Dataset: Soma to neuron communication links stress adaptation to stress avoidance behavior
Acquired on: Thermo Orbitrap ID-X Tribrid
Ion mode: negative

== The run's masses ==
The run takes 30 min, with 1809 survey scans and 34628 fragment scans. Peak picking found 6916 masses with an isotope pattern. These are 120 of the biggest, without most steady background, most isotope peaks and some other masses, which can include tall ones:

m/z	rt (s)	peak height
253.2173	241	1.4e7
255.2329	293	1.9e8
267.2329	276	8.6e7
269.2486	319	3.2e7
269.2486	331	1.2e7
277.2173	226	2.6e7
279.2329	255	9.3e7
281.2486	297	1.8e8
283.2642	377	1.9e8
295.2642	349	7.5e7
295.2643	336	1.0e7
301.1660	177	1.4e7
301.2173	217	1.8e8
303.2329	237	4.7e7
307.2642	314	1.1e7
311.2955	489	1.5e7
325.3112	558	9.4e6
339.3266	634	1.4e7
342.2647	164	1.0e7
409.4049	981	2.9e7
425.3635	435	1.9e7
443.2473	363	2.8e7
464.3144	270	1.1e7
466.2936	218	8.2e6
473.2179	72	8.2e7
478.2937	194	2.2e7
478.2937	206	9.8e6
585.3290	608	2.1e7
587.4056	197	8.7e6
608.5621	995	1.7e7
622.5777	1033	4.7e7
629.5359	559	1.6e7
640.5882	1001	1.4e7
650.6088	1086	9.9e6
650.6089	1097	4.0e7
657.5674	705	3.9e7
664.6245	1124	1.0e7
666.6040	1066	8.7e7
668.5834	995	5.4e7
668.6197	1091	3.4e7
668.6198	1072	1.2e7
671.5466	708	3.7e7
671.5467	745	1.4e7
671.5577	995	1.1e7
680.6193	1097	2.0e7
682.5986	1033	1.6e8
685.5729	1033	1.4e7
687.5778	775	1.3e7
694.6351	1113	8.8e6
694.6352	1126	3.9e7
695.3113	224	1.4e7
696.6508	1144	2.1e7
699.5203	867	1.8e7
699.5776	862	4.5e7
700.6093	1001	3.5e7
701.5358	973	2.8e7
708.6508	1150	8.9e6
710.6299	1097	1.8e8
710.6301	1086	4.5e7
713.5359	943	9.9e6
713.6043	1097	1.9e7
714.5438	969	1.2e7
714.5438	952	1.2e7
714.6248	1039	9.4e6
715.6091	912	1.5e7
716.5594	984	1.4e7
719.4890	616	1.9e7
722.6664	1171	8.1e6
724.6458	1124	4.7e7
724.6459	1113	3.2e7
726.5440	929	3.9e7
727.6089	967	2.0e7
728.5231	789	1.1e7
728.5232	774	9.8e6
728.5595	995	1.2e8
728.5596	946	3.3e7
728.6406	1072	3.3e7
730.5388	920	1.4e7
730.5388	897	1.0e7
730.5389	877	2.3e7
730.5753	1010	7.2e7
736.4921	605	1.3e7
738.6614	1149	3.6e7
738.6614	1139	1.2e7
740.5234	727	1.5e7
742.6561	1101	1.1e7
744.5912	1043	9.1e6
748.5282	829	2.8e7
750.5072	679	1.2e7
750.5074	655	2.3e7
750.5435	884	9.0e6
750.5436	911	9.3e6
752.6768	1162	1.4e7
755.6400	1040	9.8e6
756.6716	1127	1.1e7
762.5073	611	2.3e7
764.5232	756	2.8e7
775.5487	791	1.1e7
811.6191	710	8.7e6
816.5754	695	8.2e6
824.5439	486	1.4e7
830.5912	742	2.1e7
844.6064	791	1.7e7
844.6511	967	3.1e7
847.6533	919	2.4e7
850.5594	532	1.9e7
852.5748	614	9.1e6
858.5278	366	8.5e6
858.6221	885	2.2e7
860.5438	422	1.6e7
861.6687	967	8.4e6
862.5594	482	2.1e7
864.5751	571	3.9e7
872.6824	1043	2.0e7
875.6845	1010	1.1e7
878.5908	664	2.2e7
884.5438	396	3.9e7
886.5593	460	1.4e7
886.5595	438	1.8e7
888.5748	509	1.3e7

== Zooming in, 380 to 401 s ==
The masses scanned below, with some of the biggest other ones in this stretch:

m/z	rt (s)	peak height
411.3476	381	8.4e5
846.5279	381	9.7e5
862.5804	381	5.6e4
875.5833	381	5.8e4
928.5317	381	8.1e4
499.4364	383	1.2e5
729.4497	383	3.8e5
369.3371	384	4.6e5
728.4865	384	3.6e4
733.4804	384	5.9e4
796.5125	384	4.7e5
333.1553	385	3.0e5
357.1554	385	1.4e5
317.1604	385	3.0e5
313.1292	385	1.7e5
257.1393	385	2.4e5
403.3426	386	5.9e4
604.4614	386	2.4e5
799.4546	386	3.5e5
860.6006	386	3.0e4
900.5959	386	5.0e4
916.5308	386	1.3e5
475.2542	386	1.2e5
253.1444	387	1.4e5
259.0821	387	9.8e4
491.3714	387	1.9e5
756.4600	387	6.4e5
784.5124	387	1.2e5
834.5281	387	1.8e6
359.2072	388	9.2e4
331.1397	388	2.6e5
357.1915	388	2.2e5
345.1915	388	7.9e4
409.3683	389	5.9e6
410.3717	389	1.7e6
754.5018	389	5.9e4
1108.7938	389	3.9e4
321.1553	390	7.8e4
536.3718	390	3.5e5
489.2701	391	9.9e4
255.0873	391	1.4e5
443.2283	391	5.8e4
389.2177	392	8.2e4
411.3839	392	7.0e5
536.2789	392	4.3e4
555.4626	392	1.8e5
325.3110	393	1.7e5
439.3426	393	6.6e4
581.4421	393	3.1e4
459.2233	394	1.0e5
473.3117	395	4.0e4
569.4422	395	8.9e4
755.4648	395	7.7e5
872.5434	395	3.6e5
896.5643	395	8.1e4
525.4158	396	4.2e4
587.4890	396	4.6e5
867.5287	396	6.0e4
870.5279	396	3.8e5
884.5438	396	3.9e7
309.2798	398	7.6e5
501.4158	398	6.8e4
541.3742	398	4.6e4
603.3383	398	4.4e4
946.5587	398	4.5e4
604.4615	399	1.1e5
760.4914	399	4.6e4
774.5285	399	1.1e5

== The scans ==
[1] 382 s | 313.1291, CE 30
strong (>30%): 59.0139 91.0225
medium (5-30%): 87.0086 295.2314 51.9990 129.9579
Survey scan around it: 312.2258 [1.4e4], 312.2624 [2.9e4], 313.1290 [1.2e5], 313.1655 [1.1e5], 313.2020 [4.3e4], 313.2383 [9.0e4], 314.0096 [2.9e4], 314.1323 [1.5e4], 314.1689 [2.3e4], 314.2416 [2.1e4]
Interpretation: Composition C15H21O7-; not identified further. A better scan would help confirm this. Confidence 0.96. The spectrum may be mixed.
Peaks: m/z 87.0086 C3H3O3-; m/z 59.0139 C2H3O2-

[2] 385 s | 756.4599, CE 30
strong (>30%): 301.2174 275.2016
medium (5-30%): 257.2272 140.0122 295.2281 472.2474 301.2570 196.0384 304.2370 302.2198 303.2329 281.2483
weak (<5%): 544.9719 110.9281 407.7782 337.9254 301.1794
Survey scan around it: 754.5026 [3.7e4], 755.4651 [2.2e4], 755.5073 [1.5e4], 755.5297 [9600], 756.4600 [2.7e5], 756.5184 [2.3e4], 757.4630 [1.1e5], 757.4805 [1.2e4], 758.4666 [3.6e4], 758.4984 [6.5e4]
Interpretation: Lipid: PE 18:4_20:5 (C43H68NO8P, [M-H]-).
Peaks: m/z 472.2474 C23H39NO7P-; m/z 303.2329 C20H31O2-; m/z 301.2174 C20H29O2-; m/z 295.2281 C18H31O3-; m/z 281.2483 C18H33O2-; m/z 275.2016 C18H27O2-; m/z 257.2272 C19H29-; m/z 196.0384 C5H11NO5P-; m/z 140.0122 C2H7NO4P-

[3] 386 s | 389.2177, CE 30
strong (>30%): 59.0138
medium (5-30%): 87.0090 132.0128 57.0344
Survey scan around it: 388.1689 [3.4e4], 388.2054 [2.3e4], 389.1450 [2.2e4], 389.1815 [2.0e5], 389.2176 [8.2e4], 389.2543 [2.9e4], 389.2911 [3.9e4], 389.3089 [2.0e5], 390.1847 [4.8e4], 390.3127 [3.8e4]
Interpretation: Composition C19H33O8-; not identified further. Confidence 1.00.
Peaks: m/z 87.0090 C3H3O3-; m/z 59.0138 C2H3O2-; m/z 57.0344 C3H5O-

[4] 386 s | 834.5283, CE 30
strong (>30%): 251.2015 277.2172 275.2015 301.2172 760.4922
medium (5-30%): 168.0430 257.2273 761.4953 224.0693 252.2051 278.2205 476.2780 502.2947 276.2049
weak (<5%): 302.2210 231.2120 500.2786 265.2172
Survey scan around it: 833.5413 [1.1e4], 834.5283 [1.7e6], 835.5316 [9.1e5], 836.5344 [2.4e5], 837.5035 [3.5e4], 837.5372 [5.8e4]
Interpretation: Lipid: PC 36:7 (C44H74NO8P, [M+CH3COO]-). Sum composition; the individual chains are not resolved.
Peaks: m/z 760.4922 C43H71NO8P-; m/z 502.2947 C25H45NO7P-; m/z 476.2780 C23H43NO7P-; m/z 301.2172 C20H29O2-; m/z 277.2172 C18H29O2-; m/z 275.2015 C18H27O2-; m/z 257.2273 C19H29-; m/z 251.2015 C16H27O2-; m/z 231.2120 C17H27-; m/z 224.0693 C7H15NO5P-; m/z 168.0430 C4H11NO4P-

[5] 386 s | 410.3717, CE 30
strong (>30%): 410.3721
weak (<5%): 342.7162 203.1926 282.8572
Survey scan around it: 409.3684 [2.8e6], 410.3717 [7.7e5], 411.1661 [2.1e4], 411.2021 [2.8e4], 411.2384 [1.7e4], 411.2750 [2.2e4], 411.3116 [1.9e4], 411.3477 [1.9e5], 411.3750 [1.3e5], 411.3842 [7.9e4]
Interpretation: Best ion formula, uncertain: C26H49O3-. What was isolated is the M+1 isotope of that ion.

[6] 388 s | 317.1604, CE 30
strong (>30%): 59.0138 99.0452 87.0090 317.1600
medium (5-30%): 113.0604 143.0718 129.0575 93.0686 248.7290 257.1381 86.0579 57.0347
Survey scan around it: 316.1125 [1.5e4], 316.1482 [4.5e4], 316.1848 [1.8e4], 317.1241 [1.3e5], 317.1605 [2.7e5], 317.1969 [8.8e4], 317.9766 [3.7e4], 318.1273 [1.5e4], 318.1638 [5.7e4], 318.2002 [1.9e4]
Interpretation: Composition C15H25O7-; not identified further. Confidence 0.92.
Peaks: m/z 317.1600 C15H25O7- precursor; m/z 143.0718 C7H11O3-; m/z 113.0604 C6H9O2-; m/z 99.0452 C5H7O2-; m/z 87.0090 C3H3O3-; m/z 59.0138 C2H3O2-; m/z 57.0347 C3H5O-

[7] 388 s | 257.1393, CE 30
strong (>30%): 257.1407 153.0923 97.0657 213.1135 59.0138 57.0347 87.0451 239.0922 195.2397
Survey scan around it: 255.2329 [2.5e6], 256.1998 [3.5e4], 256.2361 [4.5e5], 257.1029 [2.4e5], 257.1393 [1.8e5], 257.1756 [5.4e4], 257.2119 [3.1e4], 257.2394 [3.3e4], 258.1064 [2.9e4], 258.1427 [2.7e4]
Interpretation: Composition C13H21O5-; not identified further. Confidence 0.97.
Peaks: m/z 257.1407 C13H21O5- precursor; m/z 213.1135 C11H17O4-; m/z 153.0923 C9H13O2-; m/z 97.0657 C6H9O-; m/z 87.0451 C4H7O2-; m/z 59.0138 C2H3O2-; m/z 57.0347 C3H5O-

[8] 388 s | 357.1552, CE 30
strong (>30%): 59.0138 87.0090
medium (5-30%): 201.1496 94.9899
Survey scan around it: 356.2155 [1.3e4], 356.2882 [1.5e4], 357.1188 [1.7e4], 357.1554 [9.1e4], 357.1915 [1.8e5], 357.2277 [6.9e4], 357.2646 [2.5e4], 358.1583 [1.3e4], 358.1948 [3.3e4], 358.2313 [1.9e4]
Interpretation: Composition C17H25O8-; not identified further. Confidence 0.90.
Peaks: m/z 201.1496 C11H21O3-; m/z 87.0090 C3H3O3-; m/z 59.0138 C2H3O2-

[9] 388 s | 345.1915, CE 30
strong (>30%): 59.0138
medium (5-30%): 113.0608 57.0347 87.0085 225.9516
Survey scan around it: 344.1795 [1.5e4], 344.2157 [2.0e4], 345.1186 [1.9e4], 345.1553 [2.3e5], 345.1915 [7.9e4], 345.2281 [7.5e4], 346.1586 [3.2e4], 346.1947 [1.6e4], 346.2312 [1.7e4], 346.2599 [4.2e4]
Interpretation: Composition C17H29O7-; not identified further. Confidence 0.98.
Peaks: m/z 113.0608 C6H9O2-; m/z 87.0085 C3H3O3-; m/z 59.0138 C2H3O2-; m/z 57.0347 C3H5O-

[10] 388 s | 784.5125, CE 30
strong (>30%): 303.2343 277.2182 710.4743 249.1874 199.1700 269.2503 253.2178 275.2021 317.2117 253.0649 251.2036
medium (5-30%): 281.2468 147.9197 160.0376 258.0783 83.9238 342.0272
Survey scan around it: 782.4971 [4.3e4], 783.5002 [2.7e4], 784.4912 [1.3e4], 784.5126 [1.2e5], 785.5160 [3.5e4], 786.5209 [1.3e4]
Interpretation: [M+CH3COO]- of PC 32:4, C40H72NO8P (rule-based lipid annotation).
Peaks: m/z 317.2117 C20H29O3-; m/z 277.2182 C18H29O2-; m/z 275.2021 C18H27O2-; m/z 253.2178 C16H29O2-; m/z 199.1700 C12H23O2-; m/z 160.0376 C2H11NO5P-

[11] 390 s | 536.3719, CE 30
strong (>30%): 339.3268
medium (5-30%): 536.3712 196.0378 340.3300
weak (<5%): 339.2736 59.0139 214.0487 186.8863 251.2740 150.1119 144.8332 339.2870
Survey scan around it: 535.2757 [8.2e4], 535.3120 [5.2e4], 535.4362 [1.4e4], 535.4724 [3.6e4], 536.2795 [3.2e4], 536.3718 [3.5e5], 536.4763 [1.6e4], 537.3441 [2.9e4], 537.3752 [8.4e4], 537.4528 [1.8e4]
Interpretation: lysophosphatidylethanolamine; LPE 22:0; C27H56NO7P; [M-H]-.
Peaks: m/z 536.3712 C27H55NO7P- precursor; m/z 339.3268 C22H43O2-; m/z 196.0378 C5H11NO5P-

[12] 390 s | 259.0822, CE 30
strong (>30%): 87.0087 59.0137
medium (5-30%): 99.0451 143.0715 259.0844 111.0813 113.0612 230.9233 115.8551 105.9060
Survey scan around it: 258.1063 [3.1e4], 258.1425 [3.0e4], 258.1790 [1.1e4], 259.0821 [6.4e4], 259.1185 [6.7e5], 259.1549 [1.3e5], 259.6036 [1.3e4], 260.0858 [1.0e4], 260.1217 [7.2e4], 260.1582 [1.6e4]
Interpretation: Composition C11H15O7-; not identified further. Confidence 0.99.
Peaks: m/z 259.0844 C11H15O7- precursor; m/z 143.0715 C7H11O3-; m/z 113.0612 C6H9O2-; m/z 111.0813 C7H11O-; m/z 99.0451 C5H7O2-; m/z 87.0087 C3H3O3-; m/z 59.0137 C2H3O2-

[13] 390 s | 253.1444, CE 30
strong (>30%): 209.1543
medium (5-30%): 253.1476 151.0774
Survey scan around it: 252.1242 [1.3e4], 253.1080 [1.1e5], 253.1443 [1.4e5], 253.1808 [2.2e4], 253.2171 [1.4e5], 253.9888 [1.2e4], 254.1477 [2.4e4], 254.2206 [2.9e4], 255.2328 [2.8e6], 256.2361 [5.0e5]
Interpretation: Composition C14H21O4-; not identified further. Confidence 0.98.
Peaks: m/z 253.1476 C14H21O4- precursor; m/z 209.1543 C13H21O2-; m/z 151.0774 C9H11O2-
Possible structures for C14H22O4 [M-H]- (probability): C=C1C(=O)OC(CCCCCCCC)C1C(=O)O (9%); none of these (91%)

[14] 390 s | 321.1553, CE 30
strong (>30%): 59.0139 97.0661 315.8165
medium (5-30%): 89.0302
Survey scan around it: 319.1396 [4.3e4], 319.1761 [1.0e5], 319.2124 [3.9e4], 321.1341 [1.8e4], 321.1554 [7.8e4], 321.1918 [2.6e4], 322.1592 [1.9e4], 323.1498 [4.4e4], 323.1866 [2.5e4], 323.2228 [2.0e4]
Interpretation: Composition C14H25O8-; not identified further. Confidence 0.92.
Peaks: m/z 97.0661 C6H9O-; m/z 59.0139 C2H3O2-

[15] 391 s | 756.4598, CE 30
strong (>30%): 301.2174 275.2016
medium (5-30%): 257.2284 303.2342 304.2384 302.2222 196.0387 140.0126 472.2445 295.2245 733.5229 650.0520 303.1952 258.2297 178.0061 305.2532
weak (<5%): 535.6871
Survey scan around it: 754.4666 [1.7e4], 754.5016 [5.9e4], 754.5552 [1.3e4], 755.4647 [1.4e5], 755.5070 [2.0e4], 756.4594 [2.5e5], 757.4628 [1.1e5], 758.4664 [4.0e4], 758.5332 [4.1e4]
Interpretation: PE 18:4_20:5, C43H68NO8P, [M-H]-; phosphatidylethanolamine by its class-specific fragments.
Peaks: m/z 301.2174 C20H29O2-; m/z 275.2016 C18H27O2-; m/z 257.2284 C19H29-; m/z 196.0387 C5H11NO5P-; m/z 140.0126 C2H7NO4P-

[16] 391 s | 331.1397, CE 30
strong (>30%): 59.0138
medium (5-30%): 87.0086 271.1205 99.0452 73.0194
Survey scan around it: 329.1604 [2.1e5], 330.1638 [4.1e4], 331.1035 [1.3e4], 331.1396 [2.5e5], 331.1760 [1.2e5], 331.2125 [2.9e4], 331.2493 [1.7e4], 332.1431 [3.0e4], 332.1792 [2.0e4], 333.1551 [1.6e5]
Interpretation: Composition C15H23O8-; not identified further. Confidence 0.99.
Peaks: m/z 99.0452 C5H7O2-; m/z 87.0086 C3H3O3-; m/z 59.0138 C2H3O2-

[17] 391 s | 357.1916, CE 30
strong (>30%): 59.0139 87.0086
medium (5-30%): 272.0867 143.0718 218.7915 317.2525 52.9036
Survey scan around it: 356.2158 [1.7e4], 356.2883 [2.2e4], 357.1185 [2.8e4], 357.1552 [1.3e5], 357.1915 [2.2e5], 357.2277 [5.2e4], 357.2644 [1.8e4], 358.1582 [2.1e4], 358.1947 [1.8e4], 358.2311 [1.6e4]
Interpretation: Composition C18H29O7-; not identified further. Confidence 0.99.
Peaks: m/z 143.0718 C7H11O3-; m/z 87.0086 C3H3O3-; m/z 59.0139 C2H3O2-

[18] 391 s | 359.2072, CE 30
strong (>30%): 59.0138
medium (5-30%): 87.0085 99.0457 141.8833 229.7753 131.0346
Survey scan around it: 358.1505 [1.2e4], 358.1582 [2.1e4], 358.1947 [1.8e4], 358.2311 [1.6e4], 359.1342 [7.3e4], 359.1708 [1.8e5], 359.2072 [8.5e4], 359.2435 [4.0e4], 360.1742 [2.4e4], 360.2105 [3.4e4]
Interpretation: Composition C18H31O7-; not identified further. Confidence 0.98.
Peaks: m/z 131.0346 C5H7O4-; m/z 99.0457 C5H7O2-; m/z 87.0085 C3H3O3-; m/z 59.0138 C2H3O2-

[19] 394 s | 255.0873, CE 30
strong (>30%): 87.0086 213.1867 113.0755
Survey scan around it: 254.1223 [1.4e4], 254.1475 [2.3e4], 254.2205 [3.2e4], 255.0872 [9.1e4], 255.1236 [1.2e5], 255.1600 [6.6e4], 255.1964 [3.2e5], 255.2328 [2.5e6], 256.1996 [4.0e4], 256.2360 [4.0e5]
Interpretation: Composition C12H15O6-; not identified further. The spectrum may be mixed.

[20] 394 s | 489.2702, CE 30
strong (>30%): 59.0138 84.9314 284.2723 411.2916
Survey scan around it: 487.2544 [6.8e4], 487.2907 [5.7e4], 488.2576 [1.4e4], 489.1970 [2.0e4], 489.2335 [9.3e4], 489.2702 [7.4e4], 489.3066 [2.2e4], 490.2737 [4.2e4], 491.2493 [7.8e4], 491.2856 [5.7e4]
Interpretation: Best ion formula, uncertain: C24H41O10-. This ion alone may not settle the call. Confidence 0.84. The spectrum may be mixed.
Peaks: m/z 59.0138 C2H3O2-

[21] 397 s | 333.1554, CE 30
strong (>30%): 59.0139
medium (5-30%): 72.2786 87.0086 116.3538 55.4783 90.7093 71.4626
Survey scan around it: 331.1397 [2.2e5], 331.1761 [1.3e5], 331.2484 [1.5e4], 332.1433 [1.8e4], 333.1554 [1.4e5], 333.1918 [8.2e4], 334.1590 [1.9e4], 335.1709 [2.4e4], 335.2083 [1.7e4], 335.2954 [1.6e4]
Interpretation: Best ion formula, uncertain: C15H25O8-. Confidence 0.57.
Peaks: m/z 87.0086 C3H3O3-; m/z 59.0139 C2H3O2-

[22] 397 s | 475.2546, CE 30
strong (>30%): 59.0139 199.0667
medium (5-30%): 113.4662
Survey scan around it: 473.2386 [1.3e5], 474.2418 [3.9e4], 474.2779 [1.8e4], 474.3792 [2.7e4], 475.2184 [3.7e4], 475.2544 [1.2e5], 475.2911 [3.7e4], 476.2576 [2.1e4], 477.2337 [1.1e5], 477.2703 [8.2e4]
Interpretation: Composition C23H39O10-; not identified further. A better scan would help confirm this. Confidence 0.94.
Peaks: m/z 59.0139 C2H3O2-

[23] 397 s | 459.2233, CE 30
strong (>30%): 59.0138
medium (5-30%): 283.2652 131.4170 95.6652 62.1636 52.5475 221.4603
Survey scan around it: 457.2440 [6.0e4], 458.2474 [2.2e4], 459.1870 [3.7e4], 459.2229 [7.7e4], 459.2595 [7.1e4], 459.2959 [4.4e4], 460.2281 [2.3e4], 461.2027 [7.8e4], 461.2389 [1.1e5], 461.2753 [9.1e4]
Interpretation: Best ion formula, uncertain: C22H35O10-. The spectrum may be mixed.

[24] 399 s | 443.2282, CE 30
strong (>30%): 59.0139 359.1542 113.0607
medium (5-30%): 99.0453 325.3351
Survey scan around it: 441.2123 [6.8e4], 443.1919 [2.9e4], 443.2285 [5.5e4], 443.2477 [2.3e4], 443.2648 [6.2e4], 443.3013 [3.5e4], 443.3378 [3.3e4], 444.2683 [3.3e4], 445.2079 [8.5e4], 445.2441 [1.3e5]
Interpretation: Composition C22H35O9-; not identified further. This ion alone may not settle the call. Confidence 0.90.
Peaks: m/z 113.0607 C6H9O2-; m/z 99.0453 C5H7O2-; m/z 59.0139 C2H3O2-

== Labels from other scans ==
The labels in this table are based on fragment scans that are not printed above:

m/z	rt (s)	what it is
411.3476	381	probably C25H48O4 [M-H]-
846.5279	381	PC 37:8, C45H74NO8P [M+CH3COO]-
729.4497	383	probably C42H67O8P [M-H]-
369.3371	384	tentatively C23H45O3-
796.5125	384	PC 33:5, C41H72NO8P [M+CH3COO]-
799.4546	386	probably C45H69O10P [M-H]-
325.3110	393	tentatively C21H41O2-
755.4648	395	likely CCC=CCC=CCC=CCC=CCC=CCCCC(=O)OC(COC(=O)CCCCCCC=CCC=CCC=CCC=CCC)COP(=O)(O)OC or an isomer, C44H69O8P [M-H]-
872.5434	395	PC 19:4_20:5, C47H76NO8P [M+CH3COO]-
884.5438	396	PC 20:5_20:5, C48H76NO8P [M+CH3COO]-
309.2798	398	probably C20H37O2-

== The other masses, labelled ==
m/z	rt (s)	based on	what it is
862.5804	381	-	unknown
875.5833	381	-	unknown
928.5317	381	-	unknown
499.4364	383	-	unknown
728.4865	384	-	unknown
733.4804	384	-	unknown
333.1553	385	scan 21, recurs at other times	tentatively C15H25O8- (perhaps background, or a peak's tail)
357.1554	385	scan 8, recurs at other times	C17H25O8- (perhaps background, or a peak's tail)
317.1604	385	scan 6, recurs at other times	C15H25O7- (perhaps background, or a peak's tail)
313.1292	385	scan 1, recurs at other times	probably C15H21O7- (the spectrum may be mixed) (perhaps background, or a peak's tail)
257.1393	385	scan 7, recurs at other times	C13H21O5- (perhaps background, or a peak's tail)
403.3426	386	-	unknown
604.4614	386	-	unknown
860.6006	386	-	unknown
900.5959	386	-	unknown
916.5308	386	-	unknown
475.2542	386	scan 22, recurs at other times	probably C23H39O10- (perhaps background, or a peak's tail)
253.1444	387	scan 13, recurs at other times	C14H21O4- (perhaps background, or a peak's tail)
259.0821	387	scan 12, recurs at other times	C11H15O7- (perhaps background, or a peak's tail)
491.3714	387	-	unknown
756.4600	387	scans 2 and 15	PE 18:4_20:5, C43H68NO8P [M-H]-
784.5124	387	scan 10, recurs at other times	PC 32:4, C40H72NO8P [M+CH3COO]- (perhaps background, or a peak's tail)
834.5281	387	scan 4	PC 36:7, C44H74NO8P [M+CH3COO]-
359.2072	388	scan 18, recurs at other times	C18H31O7- (perhaps background, or a peak's tail)
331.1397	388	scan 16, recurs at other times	C15H23O8- (perhaps background, or a peak's tail)
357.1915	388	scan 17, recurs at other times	C18H29O7- (perhaps background, or a peak's tail)
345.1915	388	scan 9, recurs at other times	C17H29O7- (perhaps background, or a peak's tail)
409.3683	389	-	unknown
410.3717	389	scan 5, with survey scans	probably an isotope peak of 409.3683
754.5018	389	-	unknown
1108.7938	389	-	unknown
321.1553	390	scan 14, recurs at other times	C14H25O8- (perhaps background, or a peak's tail)
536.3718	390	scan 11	LPE 22:0, C27H56NO7P [M-H]-
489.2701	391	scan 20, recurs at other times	tentatively C24H41O10- (the spectrum may be mixed) (perhaps background, or a peak's tail)
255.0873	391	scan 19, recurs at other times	probably C12H15O6- (the spectrum may be mixed) (perhaps background, or a peak's tail)
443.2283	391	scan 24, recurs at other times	probably C22H35O9- (perhaps background, or a peak's tail)
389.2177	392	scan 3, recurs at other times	C19H33O8- (perhaps background, or a peak's tail)
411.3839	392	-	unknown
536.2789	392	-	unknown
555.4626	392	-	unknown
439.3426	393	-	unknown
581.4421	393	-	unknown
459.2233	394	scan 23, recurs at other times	tentatively C22H35O10- (the spectrum may be mixed) (perhaps background, or a peak's tail)
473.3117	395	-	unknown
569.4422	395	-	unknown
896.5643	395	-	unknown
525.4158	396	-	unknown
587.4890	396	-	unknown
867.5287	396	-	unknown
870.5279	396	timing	probably [M+HCOO]- of the molecule that gives 884.5438 (PC 20:5_20:5)
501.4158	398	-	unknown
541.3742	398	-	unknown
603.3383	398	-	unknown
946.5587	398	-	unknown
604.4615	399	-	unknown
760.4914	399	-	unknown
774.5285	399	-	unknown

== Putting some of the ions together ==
- At 396 s, 2 masses probably come from one molecule, PC 20:5_20:5 (C48H76NO8P): 884.5438 [M+CH3COO]- and 870.5279 [M+HCOO]-.